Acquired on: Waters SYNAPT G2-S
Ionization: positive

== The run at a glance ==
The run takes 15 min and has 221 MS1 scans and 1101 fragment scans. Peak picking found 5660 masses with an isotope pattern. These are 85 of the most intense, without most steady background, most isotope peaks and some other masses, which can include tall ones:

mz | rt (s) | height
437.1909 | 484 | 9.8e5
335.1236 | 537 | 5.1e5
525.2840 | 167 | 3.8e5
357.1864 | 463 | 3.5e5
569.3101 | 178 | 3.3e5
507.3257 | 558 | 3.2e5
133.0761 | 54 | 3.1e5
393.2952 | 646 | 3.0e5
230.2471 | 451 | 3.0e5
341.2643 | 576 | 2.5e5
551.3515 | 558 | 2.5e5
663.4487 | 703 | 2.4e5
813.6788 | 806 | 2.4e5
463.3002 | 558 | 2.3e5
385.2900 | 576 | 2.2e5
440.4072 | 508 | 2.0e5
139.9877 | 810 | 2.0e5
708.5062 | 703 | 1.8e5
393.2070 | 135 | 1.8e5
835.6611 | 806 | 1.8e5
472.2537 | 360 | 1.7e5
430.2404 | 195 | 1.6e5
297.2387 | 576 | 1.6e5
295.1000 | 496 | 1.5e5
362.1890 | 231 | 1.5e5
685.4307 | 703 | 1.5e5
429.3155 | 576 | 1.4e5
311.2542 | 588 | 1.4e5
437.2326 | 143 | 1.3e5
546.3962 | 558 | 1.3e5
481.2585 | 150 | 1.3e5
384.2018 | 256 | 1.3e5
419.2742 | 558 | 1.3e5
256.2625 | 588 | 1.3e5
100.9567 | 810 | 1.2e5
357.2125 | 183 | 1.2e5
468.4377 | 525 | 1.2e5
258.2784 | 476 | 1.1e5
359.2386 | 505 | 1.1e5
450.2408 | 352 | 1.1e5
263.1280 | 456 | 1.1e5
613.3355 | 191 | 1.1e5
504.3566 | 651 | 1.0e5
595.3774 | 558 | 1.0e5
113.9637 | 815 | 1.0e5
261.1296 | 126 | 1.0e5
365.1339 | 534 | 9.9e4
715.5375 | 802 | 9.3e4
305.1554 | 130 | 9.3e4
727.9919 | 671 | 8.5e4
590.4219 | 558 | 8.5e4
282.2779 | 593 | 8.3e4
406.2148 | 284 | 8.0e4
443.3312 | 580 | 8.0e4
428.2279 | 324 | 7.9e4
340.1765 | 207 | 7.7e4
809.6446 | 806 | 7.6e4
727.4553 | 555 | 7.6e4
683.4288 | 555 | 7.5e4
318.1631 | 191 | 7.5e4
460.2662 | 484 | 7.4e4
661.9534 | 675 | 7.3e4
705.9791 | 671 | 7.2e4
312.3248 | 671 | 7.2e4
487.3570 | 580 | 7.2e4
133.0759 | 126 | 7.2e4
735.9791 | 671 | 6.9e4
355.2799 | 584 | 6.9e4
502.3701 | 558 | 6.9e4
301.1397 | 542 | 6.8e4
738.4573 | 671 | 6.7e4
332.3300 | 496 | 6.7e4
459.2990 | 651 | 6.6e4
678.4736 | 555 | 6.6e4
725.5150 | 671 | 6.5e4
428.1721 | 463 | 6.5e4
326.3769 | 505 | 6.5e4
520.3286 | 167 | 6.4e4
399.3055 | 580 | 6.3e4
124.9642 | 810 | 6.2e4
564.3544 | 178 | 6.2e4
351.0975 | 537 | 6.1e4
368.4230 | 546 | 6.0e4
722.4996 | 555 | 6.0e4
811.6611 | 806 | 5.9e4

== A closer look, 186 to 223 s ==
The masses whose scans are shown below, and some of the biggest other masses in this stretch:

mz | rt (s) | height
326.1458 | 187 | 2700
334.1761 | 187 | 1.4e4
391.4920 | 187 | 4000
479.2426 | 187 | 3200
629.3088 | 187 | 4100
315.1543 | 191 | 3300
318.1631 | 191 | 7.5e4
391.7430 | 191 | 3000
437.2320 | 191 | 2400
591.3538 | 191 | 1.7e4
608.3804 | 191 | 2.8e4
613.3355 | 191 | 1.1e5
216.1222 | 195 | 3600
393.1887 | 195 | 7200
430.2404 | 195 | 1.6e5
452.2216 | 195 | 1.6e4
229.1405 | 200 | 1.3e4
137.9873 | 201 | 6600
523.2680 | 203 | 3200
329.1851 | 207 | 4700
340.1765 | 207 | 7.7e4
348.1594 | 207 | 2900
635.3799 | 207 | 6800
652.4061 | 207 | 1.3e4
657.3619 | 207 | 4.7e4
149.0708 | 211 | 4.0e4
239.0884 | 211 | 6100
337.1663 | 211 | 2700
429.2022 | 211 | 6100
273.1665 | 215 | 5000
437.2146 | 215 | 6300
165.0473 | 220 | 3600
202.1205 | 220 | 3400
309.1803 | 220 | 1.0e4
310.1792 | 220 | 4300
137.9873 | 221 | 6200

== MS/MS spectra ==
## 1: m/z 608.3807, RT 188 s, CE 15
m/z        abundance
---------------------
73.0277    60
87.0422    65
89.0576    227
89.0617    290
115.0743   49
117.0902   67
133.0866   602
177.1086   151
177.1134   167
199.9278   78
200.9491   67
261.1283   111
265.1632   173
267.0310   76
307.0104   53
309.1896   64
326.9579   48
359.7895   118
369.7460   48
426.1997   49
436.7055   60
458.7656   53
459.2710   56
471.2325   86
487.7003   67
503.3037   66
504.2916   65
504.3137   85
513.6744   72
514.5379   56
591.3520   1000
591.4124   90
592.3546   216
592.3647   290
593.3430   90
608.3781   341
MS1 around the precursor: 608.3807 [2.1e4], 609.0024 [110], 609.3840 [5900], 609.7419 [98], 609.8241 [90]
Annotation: Tentative composition C26H58NO14+.

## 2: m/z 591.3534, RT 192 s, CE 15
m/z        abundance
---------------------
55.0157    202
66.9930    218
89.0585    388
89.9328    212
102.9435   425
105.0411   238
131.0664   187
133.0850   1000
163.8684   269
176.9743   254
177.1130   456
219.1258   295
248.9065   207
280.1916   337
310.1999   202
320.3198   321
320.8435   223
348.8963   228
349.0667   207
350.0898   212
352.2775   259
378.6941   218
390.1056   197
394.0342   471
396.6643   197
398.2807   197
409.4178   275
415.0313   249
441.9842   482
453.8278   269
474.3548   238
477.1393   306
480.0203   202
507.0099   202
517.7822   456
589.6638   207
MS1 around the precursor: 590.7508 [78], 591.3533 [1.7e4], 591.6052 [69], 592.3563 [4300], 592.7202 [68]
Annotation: Appears at about the same time as scan 1, and together they fit one molecule, C26H54O14, as [M+NH4]+ there and [M+H]+ here. So this ion is probably C26H55O14+.

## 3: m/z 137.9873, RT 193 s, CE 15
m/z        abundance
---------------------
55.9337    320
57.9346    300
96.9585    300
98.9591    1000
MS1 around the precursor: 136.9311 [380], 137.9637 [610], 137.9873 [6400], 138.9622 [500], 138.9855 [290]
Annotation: Likely inorganic or metal-containing ion. A better scan would help confirm this. Estimated probability 0.78.

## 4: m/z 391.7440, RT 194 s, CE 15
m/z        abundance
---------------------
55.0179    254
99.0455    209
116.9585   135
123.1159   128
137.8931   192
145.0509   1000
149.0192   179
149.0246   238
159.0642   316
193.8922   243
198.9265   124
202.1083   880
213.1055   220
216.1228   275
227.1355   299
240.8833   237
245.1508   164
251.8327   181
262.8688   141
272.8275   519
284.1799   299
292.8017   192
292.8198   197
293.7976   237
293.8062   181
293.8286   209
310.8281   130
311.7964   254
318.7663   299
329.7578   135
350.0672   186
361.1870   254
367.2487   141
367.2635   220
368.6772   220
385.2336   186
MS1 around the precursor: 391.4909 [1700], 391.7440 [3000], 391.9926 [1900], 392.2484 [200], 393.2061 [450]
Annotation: No annotation. The spectrum may be mixed.

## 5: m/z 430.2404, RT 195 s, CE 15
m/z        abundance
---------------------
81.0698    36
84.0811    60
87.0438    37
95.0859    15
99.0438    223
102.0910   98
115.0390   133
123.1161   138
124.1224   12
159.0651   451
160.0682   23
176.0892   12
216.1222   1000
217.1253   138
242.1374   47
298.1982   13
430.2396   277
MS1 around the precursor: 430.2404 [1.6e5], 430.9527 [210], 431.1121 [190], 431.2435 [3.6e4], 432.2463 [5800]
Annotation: [M+H]+ of C21H35NO8, probably COC(=O)CCC(=O)OCCN1C(C)(C)CC(OC(=O)CCC(=O)OC)CC1(C)C. Estimated probability 0.78. Likely class: Carboxylic acids and derivatives.
Possible structures for C21H35NO8 [M+H]+ (probability):
- COC(=O)CCC(=O)OCCN1C(C)(C)CC(OC(=O)CCC(=O)OC)CC1(C)C: 78%
- something else: 22%
Peak formulas, by exact mass:
- 430.2396 C21H36NO8+ (precursor)
- 242.1374 C12H20NO4+
- 216.1222 C10H18NO4+
- 159.0651 C7H11O4+ from *CCOC(=O)CCC(=O)OC
- 123.1161 C9H15+
- 115.0390 C5H7O3+ from *C(=O)CCC(=O)OC
- 102.0910 C5H12NO+
- 99.0438 C5H7O2+
- 84.0811 C5H10N+ tetrahydropyridinium (piperidine type)

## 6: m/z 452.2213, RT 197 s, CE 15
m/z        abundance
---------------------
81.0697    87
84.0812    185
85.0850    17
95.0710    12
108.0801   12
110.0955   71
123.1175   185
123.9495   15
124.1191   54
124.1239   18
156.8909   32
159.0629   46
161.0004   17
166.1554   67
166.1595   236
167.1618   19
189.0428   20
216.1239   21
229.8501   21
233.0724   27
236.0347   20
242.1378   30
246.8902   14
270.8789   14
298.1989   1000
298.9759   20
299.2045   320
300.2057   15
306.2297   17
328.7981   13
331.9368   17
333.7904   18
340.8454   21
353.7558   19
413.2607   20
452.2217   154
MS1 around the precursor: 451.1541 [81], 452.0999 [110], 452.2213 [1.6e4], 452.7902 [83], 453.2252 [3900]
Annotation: Elutes with scan 5, and together they fit one molecule, C21H35NO8, as [M+H]+ there and [M+Na]+ here. The ion is then C21H35NNaO8+.
Possible structures for C21H35NO8 [M+Na]+ (probability):
- COC(=O)CCC(=O)OCCN1C(C)(C)CC(OC(=O)CCC(=O)OC)CC1(C)C: 52%
- something else: 48%
Peak formulas, by exact mass:
- 452.2217 C21H35NNaO8+ (precursor)
- 298.1989 C14H29NNaO4+
- 166.1595 C11H20N+
- 159.0629 C5H12NaO4+
- 123.1175 C9H15+
- 110.0955 C7H12N+
- 84.0812 C5H10N+
- 81.0697 C6H9+

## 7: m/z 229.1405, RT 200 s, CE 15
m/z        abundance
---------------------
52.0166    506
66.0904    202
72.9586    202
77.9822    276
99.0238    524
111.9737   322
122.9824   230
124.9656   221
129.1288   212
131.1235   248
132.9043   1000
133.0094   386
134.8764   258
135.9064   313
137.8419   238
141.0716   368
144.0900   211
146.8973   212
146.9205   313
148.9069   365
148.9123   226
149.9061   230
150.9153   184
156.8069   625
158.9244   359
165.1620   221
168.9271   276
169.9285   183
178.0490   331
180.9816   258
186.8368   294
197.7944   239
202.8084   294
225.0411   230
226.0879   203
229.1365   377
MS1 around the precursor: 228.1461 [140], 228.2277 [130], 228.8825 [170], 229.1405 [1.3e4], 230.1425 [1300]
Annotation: Unknown.

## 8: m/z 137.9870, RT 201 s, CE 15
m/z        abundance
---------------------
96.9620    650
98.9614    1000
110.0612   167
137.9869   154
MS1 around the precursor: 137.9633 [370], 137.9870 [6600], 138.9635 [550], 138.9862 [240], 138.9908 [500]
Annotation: Likely inorganic or metal-containing ion. A better scan would help confirm this. Estimated probability 0.78.

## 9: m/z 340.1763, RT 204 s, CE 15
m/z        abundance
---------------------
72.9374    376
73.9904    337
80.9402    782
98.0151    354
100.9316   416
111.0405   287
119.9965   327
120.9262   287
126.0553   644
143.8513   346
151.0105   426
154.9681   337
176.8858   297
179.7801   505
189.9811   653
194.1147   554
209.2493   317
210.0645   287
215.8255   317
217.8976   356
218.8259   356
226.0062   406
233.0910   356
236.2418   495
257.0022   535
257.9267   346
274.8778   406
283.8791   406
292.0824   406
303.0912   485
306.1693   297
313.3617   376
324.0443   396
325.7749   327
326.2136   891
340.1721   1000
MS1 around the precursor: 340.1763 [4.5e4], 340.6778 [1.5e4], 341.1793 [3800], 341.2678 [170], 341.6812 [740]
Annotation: Likely multiply charged ion. Another ion of the same compound would help confirm this. Estimated probability 0.90.

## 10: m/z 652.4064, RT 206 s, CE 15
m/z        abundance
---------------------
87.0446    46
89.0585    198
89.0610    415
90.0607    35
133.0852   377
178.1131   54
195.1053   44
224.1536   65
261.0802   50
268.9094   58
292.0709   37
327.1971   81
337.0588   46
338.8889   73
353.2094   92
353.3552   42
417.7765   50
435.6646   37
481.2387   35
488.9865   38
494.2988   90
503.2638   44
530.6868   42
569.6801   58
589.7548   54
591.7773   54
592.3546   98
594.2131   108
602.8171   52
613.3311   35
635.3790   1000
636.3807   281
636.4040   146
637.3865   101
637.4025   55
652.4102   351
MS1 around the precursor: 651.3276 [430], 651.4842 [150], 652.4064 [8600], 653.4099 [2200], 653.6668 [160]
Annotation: Tentative composition C28H62NO15+. A better scan would help confirm this.

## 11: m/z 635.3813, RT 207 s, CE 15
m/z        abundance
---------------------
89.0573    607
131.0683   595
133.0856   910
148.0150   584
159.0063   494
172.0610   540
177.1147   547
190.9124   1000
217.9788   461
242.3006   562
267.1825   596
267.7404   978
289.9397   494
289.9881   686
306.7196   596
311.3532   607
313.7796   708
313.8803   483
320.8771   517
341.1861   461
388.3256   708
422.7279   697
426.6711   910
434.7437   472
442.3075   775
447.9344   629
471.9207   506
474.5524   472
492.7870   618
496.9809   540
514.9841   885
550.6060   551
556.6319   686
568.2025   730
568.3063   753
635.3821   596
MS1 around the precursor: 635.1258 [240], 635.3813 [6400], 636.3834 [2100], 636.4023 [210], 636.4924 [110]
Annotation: Comes out with scan 10, and together they fit one molecule, C28H58O15, as [M+NH4]+ there and [M+H]+ here. The ion is then C28H59O15+.

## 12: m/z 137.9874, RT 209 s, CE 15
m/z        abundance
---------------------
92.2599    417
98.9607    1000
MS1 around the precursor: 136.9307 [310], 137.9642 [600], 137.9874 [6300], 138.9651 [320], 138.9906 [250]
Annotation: Likely inorganic or metal-containing ion. A better scan would help confirm this. Estimated probability 0.78.

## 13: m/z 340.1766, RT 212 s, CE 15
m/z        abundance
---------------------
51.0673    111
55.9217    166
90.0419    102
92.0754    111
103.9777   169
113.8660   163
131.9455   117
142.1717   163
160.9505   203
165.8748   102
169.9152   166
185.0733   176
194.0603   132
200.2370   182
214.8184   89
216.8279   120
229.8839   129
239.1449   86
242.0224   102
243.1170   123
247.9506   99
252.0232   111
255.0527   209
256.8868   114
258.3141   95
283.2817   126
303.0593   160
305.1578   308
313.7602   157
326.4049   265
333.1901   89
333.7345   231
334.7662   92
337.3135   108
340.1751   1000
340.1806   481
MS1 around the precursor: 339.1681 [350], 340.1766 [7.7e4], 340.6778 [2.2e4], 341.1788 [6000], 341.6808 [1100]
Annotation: Likely multiply charged ion. Another ion of the same compound would help confirm this. Estimated probability 0.90.

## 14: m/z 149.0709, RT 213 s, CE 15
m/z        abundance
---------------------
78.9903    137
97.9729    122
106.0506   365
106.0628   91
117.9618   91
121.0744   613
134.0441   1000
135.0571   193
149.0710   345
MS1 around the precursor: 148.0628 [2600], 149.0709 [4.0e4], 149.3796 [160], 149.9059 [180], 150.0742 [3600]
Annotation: Tentative composition C8H9N2O+. A better scan would help confirm this. Much of the strong signal is not assigned to this ion.

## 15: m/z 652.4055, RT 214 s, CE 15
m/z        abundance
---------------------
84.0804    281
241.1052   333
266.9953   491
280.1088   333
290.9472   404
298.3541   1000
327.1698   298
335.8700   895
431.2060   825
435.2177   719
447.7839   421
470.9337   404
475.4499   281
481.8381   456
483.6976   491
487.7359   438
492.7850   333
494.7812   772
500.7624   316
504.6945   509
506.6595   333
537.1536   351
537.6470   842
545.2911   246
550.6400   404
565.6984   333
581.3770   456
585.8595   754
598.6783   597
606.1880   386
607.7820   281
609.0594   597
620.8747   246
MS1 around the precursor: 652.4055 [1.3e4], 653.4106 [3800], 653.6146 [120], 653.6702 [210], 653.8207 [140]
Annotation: Tentative composition C28H62NO15+. A better scan would help confirm this. Much of the strong signal is not assigned to this ion.

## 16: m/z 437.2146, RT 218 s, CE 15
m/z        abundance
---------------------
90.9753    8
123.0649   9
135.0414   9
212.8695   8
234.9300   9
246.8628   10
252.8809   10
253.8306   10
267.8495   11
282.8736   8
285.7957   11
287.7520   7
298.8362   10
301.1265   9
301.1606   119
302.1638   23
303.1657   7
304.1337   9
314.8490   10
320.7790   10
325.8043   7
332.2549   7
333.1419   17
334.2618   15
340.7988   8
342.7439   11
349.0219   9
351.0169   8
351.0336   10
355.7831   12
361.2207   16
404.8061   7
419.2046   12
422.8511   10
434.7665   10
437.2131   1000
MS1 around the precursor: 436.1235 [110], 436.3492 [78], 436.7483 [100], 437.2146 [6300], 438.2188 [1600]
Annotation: Precursor loses H2O to 419.2046. Ranked ion formulas (unconfirmed): C25H27F2N4O+, score 0.79; C18H33N2O10+, score 0.08. The first would be C25H26F2N4O as [M+H]+. If C25H27F2N4O+: peaks explained: 419.2046 C25H25F2N4+, 333.1419 C21H18FN2O+, 301.1606 C22H21O+, 301.1265 C16H15F2N4+.

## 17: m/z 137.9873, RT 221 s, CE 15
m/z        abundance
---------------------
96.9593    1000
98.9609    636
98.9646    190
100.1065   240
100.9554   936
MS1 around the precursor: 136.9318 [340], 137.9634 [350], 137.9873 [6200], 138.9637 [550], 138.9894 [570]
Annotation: Likely inorganic or metal-containing ion. A better scan would help confirm this. Estimated probability 0.78.

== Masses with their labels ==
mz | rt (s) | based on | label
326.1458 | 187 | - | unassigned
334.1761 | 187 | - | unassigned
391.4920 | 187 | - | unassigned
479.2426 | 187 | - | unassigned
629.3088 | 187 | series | probably a PEG-type polymer or detergent, in a series 44.026 Da apart in neutral mass
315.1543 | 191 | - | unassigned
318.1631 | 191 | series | probably a PEG-type polymer or detergent, in a series 44.026 Da apart in neutral mass
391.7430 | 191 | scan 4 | unassigned
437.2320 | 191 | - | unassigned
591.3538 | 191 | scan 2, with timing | probably [M+H]+ of the molecule that gives 608.3804 (tentatively C26H54O14), in a PEG-type series, so probably a contaminant
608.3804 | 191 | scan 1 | tentatively C26H58NO14+, which with 591.3538 and 613.3355 fits [M+NH4]+ of C26H54O14, in a PEG-type series, so probably a contaminant
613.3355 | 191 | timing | probably [M+Na]+ of the molecule that gives 608.3804 (tentatively C26H54O14), in a PEG-type series, so probably a contaminant
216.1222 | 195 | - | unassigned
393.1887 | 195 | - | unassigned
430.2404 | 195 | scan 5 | likely COC(=O)CCC(=O)OCCN1C(C)(C)CC(OC(=O)CCC(=O)OC)CC1(C)C, C21H35NO8 [M+H]+, usually a lab contaminant
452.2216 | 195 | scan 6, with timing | probably [M+Na]+ of the molecule that gives 430.2404 (C21H35NO8), usually a lab contaminant
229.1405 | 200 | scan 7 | unassigned
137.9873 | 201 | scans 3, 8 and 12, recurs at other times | probably an inorganic or metal-containing ion (perhaps background, or a peak's tail)
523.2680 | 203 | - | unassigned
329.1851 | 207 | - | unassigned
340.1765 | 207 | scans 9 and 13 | probably a multiply charged ion, in a PEG-type series, so probably a contaminant
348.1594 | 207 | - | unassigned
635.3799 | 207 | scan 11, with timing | probably [M+H]+ of the molecule that gives 652.4061 (tentatively C28H58O15), in a PEG-type series, so probably a contaminant
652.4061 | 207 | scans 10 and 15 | tentatively C28H62NO15+, which with 635.3799 and 657.3619 fits [M+NH4]+ of C28H58O15, in a PEG-type series, so probably a contaminant
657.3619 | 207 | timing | probably [M+Na]+ of the molecule that gives 652.4061 (tentatively C28H58O15), in a PEG-type series, so probably a contaminant
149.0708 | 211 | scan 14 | tentatively C8H9N2O+ (the spectrum may be mixed)
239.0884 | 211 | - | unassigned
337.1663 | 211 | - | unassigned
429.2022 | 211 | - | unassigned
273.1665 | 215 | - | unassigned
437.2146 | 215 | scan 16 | unassigned
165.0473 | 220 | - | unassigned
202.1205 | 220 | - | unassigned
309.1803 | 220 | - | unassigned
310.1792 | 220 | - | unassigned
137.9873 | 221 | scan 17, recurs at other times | probably an inorganic or metal-containing ion (perhaps background, or a peak's tail)

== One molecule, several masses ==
- At 191 s, 3 masses probably come from one molecule, C26H54O14, in a PEG-type series, so probably a contaminant: 608.3804 [M+NH4]+, 591.3538 [M+H]+ and 613.3355 [M+Na]+.
- At 195 s, 2 masses probably come from one molecule, likely COC(=O)CCC(=O)OCCN1C(C)(C)CC(OC(=O)CCC(=O)OC)CC1(C)C (C21H35NO8), usually a lab contaminant: 430.2404 [M+H]+ and 452.2216 [M+Na]+.
- At 207 s, 3 masses probably come from one molecule, C28H58O15, in a PEG-type series, so probably a contaminant: 652.4061 [M+NH4]+, 635.3799 [M+H]+ and 657.3619 [M+Na]+.